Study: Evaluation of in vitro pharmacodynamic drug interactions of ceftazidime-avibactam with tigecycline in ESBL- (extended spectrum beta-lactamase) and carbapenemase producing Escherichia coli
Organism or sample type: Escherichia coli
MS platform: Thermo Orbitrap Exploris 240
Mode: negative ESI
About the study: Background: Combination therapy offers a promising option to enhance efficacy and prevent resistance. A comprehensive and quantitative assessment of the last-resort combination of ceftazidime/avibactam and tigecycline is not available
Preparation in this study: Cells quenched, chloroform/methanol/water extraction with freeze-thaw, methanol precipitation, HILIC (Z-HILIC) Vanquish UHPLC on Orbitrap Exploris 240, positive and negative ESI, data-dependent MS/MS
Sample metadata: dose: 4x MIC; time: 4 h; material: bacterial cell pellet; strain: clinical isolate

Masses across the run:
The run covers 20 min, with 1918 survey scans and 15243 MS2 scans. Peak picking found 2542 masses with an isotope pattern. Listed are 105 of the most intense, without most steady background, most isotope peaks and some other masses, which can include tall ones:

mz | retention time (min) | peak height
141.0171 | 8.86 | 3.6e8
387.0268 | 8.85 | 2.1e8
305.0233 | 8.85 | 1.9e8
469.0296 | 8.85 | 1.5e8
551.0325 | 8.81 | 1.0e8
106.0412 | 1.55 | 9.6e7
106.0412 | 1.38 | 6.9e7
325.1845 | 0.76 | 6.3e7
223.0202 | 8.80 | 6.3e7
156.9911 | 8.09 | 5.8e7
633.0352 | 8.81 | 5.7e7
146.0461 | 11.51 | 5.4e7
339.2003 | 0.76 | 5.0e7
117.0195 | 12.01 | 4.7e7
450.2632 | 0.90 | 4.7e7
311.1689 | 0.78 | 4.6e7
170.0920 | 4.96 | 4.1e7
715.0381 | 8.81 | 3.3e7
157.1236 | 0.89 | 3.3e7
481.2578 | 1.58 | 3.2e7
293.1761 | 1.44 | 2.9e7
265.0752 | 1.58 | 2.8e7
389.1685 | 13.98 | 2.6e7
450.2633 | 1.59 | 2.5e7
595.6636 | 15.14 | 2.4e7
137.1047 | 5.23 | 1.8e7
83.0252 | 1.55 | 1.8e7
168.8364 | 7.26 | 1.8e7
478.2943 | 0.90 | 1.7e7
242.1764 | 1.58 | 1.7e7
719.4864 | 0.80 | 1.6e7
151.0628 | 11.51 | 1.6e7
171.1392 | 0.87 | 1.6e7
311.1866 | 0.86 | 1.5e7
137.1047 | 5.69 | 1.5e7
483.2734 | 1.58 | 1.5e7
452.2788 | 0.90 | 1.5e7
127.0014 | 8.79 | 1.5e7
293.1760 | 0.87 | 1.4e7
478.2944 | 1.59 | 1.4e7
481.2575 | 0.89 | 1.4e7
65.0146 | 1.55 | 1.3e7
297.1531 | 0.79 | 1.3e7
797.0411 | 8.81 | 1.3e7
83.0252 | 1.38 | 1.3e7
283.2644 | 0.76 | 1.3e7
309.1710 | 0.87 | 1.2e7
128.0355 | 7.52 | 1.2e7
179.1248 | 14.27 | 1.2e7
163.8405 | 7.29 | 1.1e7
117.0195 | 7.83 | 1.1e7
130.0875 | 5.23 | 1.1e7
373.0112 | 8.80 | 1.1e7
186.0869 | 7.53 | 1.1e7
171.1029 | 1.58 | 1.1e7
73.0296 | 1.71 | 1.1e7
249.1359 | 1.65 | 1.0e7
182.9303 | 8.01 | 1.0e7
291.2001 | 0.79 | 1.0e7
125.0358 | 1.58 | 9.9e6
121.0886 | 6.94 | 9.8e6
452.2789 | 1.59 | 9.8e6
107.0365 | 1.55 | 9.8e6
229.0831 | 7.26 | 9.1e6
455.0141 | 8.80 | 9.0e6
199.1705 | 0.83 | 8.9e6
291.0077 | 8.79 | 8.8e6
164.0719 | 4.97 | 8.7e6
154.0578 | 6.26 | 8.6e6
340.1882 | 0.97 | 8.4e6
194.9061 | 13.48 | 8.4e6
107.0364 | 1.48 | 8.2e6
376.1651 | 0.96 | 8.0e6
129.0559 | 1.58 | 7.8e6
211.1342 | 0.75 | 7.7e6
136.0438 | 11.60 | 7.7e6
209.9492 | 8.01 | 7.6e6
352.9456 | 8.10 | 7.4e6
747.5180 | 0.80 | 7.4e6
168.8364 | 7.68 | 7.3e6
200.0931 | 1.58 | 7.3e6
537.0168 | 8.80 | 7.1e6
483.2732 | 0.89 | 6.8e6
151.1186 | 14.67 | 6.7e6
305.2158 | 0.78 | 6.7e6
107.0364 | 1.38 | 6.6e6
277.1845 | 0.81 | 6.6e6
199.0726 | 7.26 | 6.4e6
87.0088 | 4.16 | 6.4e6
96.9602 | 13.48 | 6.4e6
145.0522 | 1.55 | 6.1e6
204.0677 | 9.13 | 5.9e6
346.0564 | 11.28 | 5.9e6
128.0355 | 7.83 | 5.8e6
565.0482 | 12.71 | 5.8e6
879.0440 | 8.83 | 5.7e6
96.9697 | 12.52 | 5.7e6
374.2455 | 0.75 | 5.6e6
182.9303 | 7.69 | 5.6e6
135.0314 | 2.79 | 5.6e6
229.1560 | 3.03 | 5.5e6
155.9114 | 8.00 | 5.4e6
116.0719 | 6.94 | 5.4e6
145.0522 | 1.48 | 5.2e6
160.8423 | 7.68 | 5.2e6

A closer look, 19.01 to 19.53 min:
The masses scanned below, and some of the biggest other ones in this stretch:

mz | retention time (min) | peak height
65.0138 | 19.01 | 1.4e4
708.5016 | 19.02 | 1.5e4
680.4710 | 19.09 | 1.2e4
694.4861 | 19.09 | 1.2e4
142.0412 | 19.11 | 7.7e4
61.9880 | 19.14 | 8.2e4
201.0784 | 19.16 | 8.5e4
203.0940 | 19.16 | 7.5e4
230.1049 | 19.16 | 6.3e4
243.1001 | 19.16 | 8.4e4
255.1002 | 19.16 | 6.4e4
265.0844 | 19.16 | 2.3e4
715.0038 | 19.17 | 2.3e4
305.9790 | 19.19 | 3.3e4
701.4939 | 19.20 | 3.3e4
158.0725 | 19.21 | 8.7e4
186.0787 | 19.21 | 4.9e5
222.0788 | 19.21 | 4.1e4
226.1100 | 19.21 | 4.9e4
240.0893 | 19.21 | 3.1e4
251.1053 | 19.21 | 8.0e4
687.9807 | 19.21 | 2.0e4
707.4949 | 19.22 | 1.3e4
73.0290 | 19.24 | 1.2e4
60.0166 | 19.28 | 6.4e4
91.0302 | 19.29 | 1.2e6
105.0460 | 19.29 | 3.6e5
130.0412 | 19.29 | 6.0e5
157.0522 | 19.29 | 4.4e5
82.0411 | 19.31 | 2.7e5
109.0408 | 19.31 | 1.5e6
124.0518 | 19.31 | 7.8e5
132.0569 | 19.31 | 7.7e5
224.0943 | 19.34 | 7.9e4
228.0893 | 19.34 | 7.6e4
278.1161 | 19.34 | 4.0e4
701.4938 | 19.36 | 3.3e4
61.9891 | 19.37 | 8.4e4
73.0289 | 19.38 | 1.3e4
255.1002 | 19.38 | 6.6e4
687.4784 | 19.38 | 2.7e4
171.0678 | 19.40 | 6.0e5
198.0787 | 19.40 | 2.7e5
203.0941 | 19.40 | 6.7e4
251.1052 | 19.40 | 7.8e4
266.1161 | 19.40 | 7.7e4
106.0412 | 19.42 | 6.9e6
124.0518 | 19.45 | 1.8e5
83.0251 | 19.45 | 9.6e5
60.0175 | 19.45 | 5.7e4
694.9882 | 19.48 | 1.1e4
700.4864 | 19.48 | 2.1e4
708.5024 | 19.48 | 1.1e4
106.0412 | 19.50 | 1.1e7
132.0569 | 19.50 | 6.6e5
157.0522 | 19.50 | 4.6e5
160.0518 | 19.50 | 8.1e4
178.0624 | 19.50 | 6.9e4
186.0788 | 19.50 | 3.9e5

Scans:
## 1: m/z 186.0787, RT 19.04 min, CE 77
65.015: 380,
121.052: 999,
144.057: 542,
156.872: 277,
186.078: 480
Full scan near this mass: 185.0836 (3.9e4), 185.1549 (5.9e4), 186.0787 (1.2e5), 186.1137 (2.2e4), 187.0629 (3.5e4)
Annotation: C9H8N5-; most likely C9H9N5 as [M-H]-. No structure assigned.
Peak assignments: 186.078 C9H8N5- precursor | 144.057 C8H6N3- (loss of CH2N2) | 121.052 C5H5N4- (loss of C4H3N) | 65.015 C3HN2-

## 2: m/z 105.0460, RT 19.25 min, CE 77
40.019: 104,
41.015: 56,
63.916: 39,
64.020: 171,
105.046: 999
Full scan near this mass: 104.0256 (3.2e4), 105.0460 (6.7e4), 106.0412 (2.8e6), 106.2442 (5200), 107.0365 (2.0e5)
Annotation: The ion is C6H5N2-.
Peak assignments: 105.046 C6H5N2- precursor | 64.020 C4H2N- (loss of C2H3N) | 40.019 C2H2N- (loss of C4H3N)

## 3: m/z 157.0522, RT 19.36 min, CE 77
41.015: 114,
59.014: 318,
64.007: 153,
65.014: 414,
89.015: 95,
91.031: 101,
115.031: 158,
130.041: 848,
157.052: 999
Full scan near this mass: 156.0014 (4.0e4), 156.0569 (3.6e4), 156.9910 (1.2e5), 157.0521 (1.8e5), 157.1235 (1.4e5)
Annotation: C8H5N4-; most likely C8H6N4 as [M-H]-. No structure assigned.
Peak assignments: 157.052 C8H5N4- precursor | 130.041 C7H4N3- (loss of HCN) | 91.031 C5H3N2- (loss of C3H2N2) | 65.014 C3HN2- (loss of C5H4N2) | 64.007 C3N2-•
Candidates for C8H6N4 [M-H]-, with the chance of each: [3-(cyanoamino)phenyl]cyanamide, N#CNc1cccc(NC#N)c1, p=26% | 1H-benzimidazol-2-ylcyanamide, N#CNc1nc2ccccc2[nH]1, p=11% | 2-amino-3H-benzimidazole-5-carbonitrile, N#Cc1ccc2nc(N)[nH]c2c1, p=4% | [2-(cyanoamino)phenyl]cyanamide, N#CNc1ccccc1NC#N, p=4% | none of these, p=55%

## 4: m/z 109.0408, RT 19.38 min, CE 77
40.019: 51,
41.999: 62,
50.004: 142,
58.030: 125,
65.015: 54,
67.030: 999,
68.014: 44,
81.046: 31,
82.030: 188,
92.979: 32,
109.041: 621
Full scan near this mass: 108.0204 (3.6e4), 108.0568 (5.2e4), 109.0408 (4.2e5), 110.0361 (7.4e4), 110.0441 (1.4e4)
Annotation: The ion is C5H5N2O-.
Peak assignments: 109.041 C5H5N2O- precursor | 82.030 C4H4NO- (loss of HCN) | 68.014 C3H2NO- (loss of C2H3N) | 67.030 C3H3N2- (loss of C2H2O) | 65.015 C3HN2- (loss of C2H4O) | 50.004 C3N- (loss of C2H5NO) | 41.999 CNO- (loss of C4H5N) | 40.019 C2H2N- (loss of C3H3NO)

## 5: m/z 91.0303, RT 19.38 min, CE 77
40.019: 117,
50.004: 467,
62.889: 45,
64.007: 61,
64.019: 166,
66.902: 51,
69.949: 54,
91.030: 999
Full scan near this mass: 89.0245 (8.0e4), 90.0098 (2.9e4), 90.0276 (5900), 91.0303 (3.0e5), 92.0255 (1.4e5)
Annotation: The ion is C5H3N2-.
Peak assignments: 91.030 C5H3N2- precursor | 64.019 C4H2N- (loss of HCN) | 64.007 C3N2-• | 50.004 C3N- (loss of C2H3N)

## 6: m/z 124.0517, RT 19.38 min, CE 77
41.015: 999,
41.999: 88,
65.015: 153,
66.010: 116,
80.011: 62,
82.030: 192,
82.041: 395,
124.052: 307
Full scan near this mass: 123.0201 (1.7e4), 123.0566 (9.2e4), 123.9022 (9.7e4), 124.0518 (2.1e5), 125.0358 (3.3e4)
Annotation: C5H6N3O-; most likely C5H7N3O as [M-H]-. No structure assigned.
Peak assignments: 124.052 C5H6N3O- precursor | 82.041 C3H4N3- (loss of C2H2O) | 82.030 C4H4NO- (loss of CH2N2) | 65.015 C3HN2- (loss of C2H5NO) | 41.999 CNO- (loss of C4H6N2)
Candidates for C5H7N3O [M-H]-, with the chance of each: CC1=NC(=N)NC(=O)C1 (in silico), p=6% | 6-amino-2-imino-3H-pyridin-4-ol, N=C1CC(O)=CC(N)=N1, p=4% | none of these, p=90%

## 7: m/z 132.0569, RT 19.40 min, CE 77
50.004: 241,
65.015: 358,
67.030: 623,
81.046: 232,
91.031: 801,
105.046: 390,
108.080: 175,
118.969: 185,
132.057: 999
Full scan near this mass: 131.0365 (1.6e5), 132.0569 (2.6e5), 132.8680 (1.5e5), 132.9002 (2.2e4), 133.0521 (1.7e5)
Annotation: The ion is C7H6N3-.
Peak assignments: 132.057 C7H6N3- precursor | 105.046 C6H5N2- (loss of HCN) | 91.031 C5H3N2- (loss of C2H3N) | 67.030 C3H3N2- (loss of C4H3N) | 65.015 C3HN2- (loss of C4H5N) | 50.004 C3N- (loss of C4H6N2)

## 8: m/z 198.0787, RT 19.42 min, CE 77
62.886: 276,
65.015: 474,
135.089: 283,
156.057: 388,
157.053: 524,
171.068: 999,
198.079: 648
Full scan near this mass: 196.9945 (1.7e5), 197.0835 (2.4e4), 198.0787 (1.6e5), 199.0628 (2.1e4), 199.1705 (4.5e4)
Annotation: C10H8N5-; most likely C10H9N5 as [M-H]-. No structure assigned.
Peak assignments: 198.079 C10H8N5- precursor | 171.068 C9H7N4- (loss of HCN) | 157.053 C8H5N4- (loss of C2H3N) | 156.057 C9H6N3- (loss of CH2N2) | 65.015 C3HN2-

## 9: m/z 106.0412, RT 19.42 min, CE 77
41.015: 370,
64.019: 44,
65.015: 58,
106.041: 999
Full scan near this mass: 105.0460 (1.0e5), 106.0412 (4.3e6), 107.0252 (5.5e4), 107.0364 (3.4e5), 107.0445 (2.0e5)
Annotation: C5H4N3-; most likely C5H5N3 as [M-H]-. No structure assigned.
Peak assignments: 106.041 C5H4N3- precursor | 65.015 C3HN2- (loss of C2H3N) | 64.019 C4H2N- (loss of CH2N2)
Candidates for C5H5N3 [M-H]-, with the chance of each: 5-ethynyl-1H-imidazol-2-amine, C#Cc1cnc(N)[nH]1, p=10% | CC(CC#N)=NC#N (in silico), p=4% | none of these, p=86%

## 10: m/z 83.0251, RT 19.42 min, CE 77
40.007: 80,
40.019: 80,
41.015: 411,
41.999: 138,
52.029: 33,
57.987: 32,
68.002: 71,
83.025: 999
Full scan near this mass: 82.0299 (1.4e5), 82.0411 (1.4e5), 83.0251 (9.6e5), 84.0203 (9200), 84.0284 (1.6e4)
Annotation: C3H3N2O-; most likely C3H4N2O as [M-H]-. No structure assigned.
Peak assignments: 83.025 C3H3N2O- precursor | 68.002 C2N2O-• | 41.999 CNO- (loss of C2H3N) | 40.019 C2H2N- (loss of HNCO)
Candidates for C3H4N2O [M-H]-, with the chance of each: N-cyanoacetamide, CC(=O)NC#N, p=31% | none of these, p=69%

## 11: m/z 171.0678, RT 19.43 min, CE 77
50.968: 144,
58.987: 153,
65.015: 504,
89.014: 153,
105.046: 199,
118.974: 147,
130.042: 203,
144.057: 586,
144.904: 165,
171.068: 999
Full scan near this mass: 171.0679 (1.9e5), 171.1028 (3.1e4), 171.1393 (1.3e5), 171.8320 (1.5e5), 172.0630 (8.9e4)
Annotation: The ion is C9H7N4-.
Peak assignments: 171.068 C9H7N4- precursor | 144.057 C8H6N3- (loss of HCN) | 130.042 C7H4N3- (loss of C2H3N) | 105.046 C6H5N2- (loss of C3H2N2) | 65.015 C3HN2-

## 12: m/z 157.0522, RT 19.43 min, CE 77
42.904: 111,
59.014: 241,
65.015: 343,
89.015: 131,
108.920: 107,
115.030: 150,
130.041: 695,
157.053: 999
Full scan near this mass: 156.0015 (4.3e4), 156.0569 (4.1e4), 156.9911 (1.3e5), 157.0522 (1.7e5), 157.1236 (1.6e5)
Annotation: C8H5N4-; most likely C8H6N4 as [M-H]-. No structure assigned.
Peak assignments: 157.053 C8H5N4- precursor | 130.041 C7H4N3- (loss of HCN) | 65.015 C3HN2- (loss of C5H4N2)
Candidates for C8H6N4 [M-H]-, with the chance of each: [3-(cyanoamino)phenyl]cyanamide, N#CNc1cccc(NC#N)c1, p=6% | [2-(cyanoamino)phenyl]cyanamide, N#CNc1ccccc1NC#N, p=6% | quinoxaline-2,3-diimine, N=C1N=c2ccccc2=NC1=N, p=5% | [4-(cyanoamino)phenyl]cyanamide, N#CNc1ccc(NC#N)cc1, p=4% | none of these, p=79%

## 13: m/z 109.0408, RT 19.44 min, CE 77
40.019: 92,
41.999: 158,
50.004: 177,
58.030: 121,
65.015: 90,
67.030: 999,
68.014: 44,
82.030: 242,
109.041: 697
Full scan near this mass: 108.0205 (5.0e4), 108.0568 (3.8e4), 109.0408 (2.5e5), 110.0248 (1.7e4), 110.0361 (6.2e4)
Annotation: C5H5N2O-; most likely C5H6N2O as [M-H]-. No structure assigned.
Peak assignments: 109.041 C5H5N2O- precursor | 82.030 C4H4NO- (loss of HCN) | 68.014 C3H2NO- (loss of C2H3N) | 67.030 C3H3N2- (loss of C2H2O) | 65.015 C3HN2- (loss of C2H4O) | 50.004 C3N- (loss of C2H5NO) | 41.999 CNO- (loss of C4H5N) | 40.019 C2H2N- (loss of C3H3NO)
Candidates for C5H6N2O [M-H]-, with the chance of each: N-[(Z)-2-cyanoethenyl]acetamide, CC(=O)NC=CC#N, p=30% | N-(1-cyanoethenyl)acetamide, C=C(C#N)NC(C)=O, p=8% | none of these, p=62%

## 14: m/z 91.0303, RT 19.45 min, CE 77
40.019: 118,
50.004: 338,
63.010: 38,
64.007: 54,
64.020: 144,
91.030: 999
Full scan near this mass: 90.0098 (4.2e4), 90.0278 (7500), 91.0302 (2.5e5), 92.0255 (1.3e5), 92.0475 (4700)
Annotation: The ion is C5H3N2-.
Peak assignments: 91.030 C5H3N2- precursor | 64.020 C4H2N- (loss of HCN) | 64.007 C3N2-• | 50.004 C3N- (loss of C2H3N)

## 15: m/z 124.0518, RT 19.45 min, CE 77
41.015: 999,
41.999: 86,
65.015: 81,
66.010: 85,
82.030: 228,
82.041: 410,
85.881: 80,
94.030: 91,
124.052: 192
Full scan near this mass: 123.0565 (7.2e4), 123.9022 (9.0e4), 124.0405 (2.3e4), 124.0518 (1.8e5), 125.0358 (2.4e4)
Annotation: The ion is C5H6N3O-.
Peak assignments: 124.052 C5H6N3O- precursor | 82.041 C3H4N3- (loss of C2H2O) | 82.030 C4H4NO- (loss of CH2N2) | 65.015 C3HN2- (loss of C2H5NO) | 41.999 CNO- (loss of C4H6N2)

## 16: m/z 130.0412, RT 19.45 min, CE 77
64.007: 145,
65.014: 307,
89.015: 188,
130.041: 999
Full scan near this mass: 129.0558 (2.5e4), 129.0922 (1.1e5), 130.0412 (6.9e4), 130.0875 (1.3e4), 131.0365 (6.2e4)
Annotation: C7H4N3-; most likely C7H5N3 as [M-H]-. No structure assigned. Likely class: Organonitrogen compounds.
Peak assignments: 130.041 C7H4N3- precursor | 65.014 C3HN2- (loss of C4H3N) | 64.007 C3N2-•
Candidates for C7H5N3 [M-H]-, with the chance of each: 2-methylprop-1-ene-1,1,3-tricarbonitrile, CC(CC#N)=C(C#N)C#N, p=20% | 2-(1,3-dihydropyrrol-2-ylidene)propanedinitrile, N#CC(C#N)=C1CC=CN1, p=8% | but-2-ene-1,1,4-tricarbonitrile, N#CCC=CC(C#N)C#N, p=5% | none of these, p=67%

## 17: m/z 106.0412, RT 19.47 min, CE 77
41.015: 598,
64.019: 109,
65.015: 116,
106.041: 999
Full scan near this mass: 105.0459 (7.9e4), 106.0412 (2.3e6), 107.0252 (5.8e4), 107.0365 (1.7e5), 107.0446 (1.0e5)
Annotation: C5H4N3-; most likely C5H5N3 as [M-H]-. No structure assigned.
Peak assignments: 106.041 C5H4N3- precursor | 65.015 C3HN2- (loss of C2H3N) | 64.019 C4H2N- (loss of CH2N2)
Candidates for C5H5N3 [M-H]-, with the chance of each: 5-ethynyl-1H-imidazol-2-amine, C#Cc1cnc(N)[nH]1, p=10% | CC(CC#N)=NC#N (in silico), p=4% | none of these, p=86%

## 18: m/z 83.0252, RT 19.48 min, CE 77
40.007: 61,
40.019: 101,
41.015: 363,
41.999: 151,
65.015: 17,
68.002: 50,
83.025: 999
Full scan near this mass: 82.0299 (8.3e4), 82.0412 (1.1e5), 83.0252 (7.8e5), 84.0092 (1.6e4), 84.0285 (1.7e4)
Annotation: The ion is C3H3N2O-.
Peak assignments: 83.025 C3H3N2O- precursor | 68.002 C2N2O-• | 65.015 C3HN2- (loss of H2O) | 41.999 CNO- (loss of C2H3N) | 40.019 C2H2N- (loss of HNCO)

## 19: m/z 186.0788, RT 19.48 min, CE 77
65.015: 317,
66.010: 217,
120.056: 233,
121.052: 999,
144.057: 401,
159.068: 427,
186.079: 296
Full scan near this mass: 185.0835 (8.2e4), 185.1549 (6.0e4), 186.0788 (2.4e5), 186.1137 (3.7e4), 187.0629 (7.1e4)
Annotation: C9H8N5-; most likely C9H9N5 as [M-H]-. No structure assigned.
Peak assignments: 186.079 C9H8N5- precursor | 159.068 C8H7N4- (loss of HCN) | 144.057 C8H6N3- (loss of CH2N2) | 121.052 C5H5N4- (loss of C4H3N) | 65.015 C3HN2-

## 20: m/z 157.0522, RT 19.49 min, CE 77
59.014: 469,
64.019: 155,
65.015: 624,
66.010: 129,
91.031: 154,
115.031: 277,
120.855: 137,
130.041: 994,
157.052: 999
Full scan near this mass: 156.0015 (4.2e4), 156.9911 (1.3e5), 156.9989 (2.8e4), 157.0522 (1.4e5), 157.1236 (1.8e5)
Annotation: C8H5N4-; most likely C8H6N4 as [M-H]-. No structure assigned.
Peak assignments: 157.052 C8H5N4- precursor | 130.041 C7H4N3- (loss of HCN) | 91.031 C5H3N2- (loss of C3H2N2) | 65.015 C3HN2- (loss of C5H4N2) | 64.019 C4H2N- (loss of C4H3N3)
Candidates for C8H6N4 [M-H]-, with the chance of each: [3-(cyanoamino)phenyl]cyanamide, N#CNc1cccc(NC#N)c1, p=6% | [2-(cyanoamino)phenyl]cyanamide, N#CNc1ccccc1NC#N, p=6% | quinoxaline-2,3-diimine, N=C1N=c2ccccc2=NC1=N, p=5% | [4-(cyanoamino)phenyl]cyanamide, N#CNc1ccc(NC#N)cc1, p=4% | none of these, p=79%

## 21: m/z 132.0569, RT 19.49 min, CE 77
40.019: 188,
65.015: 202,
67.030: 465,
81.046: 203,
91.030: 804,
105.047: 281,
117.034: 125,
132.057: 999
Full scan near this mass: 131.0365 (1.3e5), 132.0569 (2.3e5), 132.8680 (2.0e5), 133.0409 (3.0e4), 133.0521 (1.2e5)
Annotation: C7H6N3-; most likely C7H7N3 as [M-H]-. No structure assigned.
Peak assignments: 132.057 C7H6N3- precursor | 105.047 C6H5N2- (loss of HCN) | 91.030 C5H3N2- (loss of C2H3N) | 67.030 C3H3N2- (loss of C4H3N) | 65.015 C3HN2- (loss of C4H5N) | 40.019 C2H2N- (loss of C5H4N2)
Candidates for C7H7N3 [M-H]-, with the chance of each: imidazo[1,2-a]pyridin-5-amine, Nc1cccc2nccn12, p=9% | 1-(1H-pyrrol-2-yl)imidazole, c1c[nH]c(-n2ccnc2)c1, p=8% | 1-(1H-pyrrol-3-yl)imidazole, c1cn(-c2cc[nH]c2)cn1, p=3% | none of these, p=80%

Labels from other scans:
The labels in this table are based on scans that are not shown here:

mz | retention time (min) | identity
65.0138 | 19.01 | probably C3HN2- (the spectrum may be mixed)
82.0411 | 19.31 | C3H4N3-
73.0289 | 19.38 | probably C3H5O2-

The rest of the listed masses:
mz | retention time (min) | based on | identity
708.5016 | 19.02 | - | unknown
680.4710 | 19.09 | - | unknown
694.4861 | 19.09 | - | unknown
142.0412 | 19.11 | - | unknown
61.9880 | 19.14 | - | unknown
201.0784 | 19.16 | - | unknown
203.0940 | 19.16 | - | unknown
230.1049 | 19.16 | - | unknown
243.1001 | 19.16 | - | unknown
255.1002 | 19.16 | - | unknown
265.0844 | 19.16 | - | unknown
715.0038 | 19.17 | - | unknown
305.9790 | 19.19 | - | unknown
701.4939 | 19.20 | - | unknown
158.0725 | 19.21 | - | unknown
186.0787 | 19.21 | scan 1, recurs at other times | probably C9H9N5 [M-H]- (perhaps background, or a peak's tail)
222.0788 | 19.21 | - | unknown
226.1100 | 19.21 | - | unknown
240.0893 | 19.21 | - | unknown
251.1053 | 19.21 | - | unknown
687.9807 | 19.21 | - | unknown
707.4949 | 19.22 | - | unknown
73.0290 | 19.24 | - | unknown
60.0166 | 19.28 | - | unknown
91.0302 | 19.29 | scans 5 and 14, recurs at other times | C5H3N2- (perhaps background, or a peak's tail)
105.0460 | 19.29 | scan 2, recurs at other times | C6H5N2- (perhaps background, or a peak's tail)
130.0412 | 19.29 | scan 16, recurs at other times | probably C7H5N3 [M-H]- (perhaps background, or a peak's tail)
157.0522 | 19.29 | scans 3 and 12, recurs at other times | probably C8H6N4 [M-H]- (perhaps background, or a peak's tail)
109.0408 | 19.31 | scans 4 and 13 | probably C5H6N2O [M-H]-
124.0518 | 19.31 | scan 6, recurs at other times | probably C5H7N3O [M-H]- (perhaps background, or a peak's tail)
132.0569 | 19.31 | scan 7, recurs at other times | C7H6N3- (perhaps background, or a peak's tail)
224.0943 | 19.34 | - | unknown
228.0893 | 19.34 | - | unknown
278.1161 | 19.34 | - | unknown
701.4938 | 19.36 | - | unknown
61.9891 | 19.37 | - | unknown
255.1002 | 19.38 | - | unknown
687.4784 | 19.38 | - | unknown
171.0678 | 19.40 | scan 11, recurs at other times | C9H7N4- (perhaps background, or a peak's tail)
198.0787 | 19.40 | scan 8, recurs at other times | probably C10H9N5 [M-H]- (perhaps background, or a peak's tail)
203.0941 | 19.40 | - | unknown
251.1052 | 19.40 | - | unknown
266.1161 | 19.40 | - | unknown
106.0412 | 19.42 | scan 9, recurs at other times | probably C5H5N3 [M-H]- (perhaps background, or a peak's tail)
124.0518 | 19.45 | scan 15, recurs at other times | C5H6N3O- (perhaps background, or a peak's tail)
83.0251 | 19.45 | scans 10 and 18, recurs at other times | probably C3H4N2O [M-H]- (perhaps background, or a peak's tail)
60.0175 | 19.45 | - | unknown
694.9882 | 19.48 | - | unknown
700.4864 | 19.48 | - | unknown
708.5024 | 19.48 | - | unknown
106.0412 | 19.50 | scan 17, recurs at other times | probably C5H5N3 [M-H]- (perhaps background, or a peak's tail)
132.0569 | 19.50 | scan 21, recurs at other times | probably C7H7N3 [M-H]- (perhaps background, or a peak's tail)
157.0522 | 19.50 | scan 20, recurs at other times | probably C8H6N4 [M-H]- (perhaps background, or a peak's tail)
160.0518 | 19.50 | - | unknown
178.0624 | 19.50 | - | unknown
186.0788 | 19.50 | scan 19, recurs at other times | probably C9H9N5 [M-H]- (perhaps background, or a peak's tail)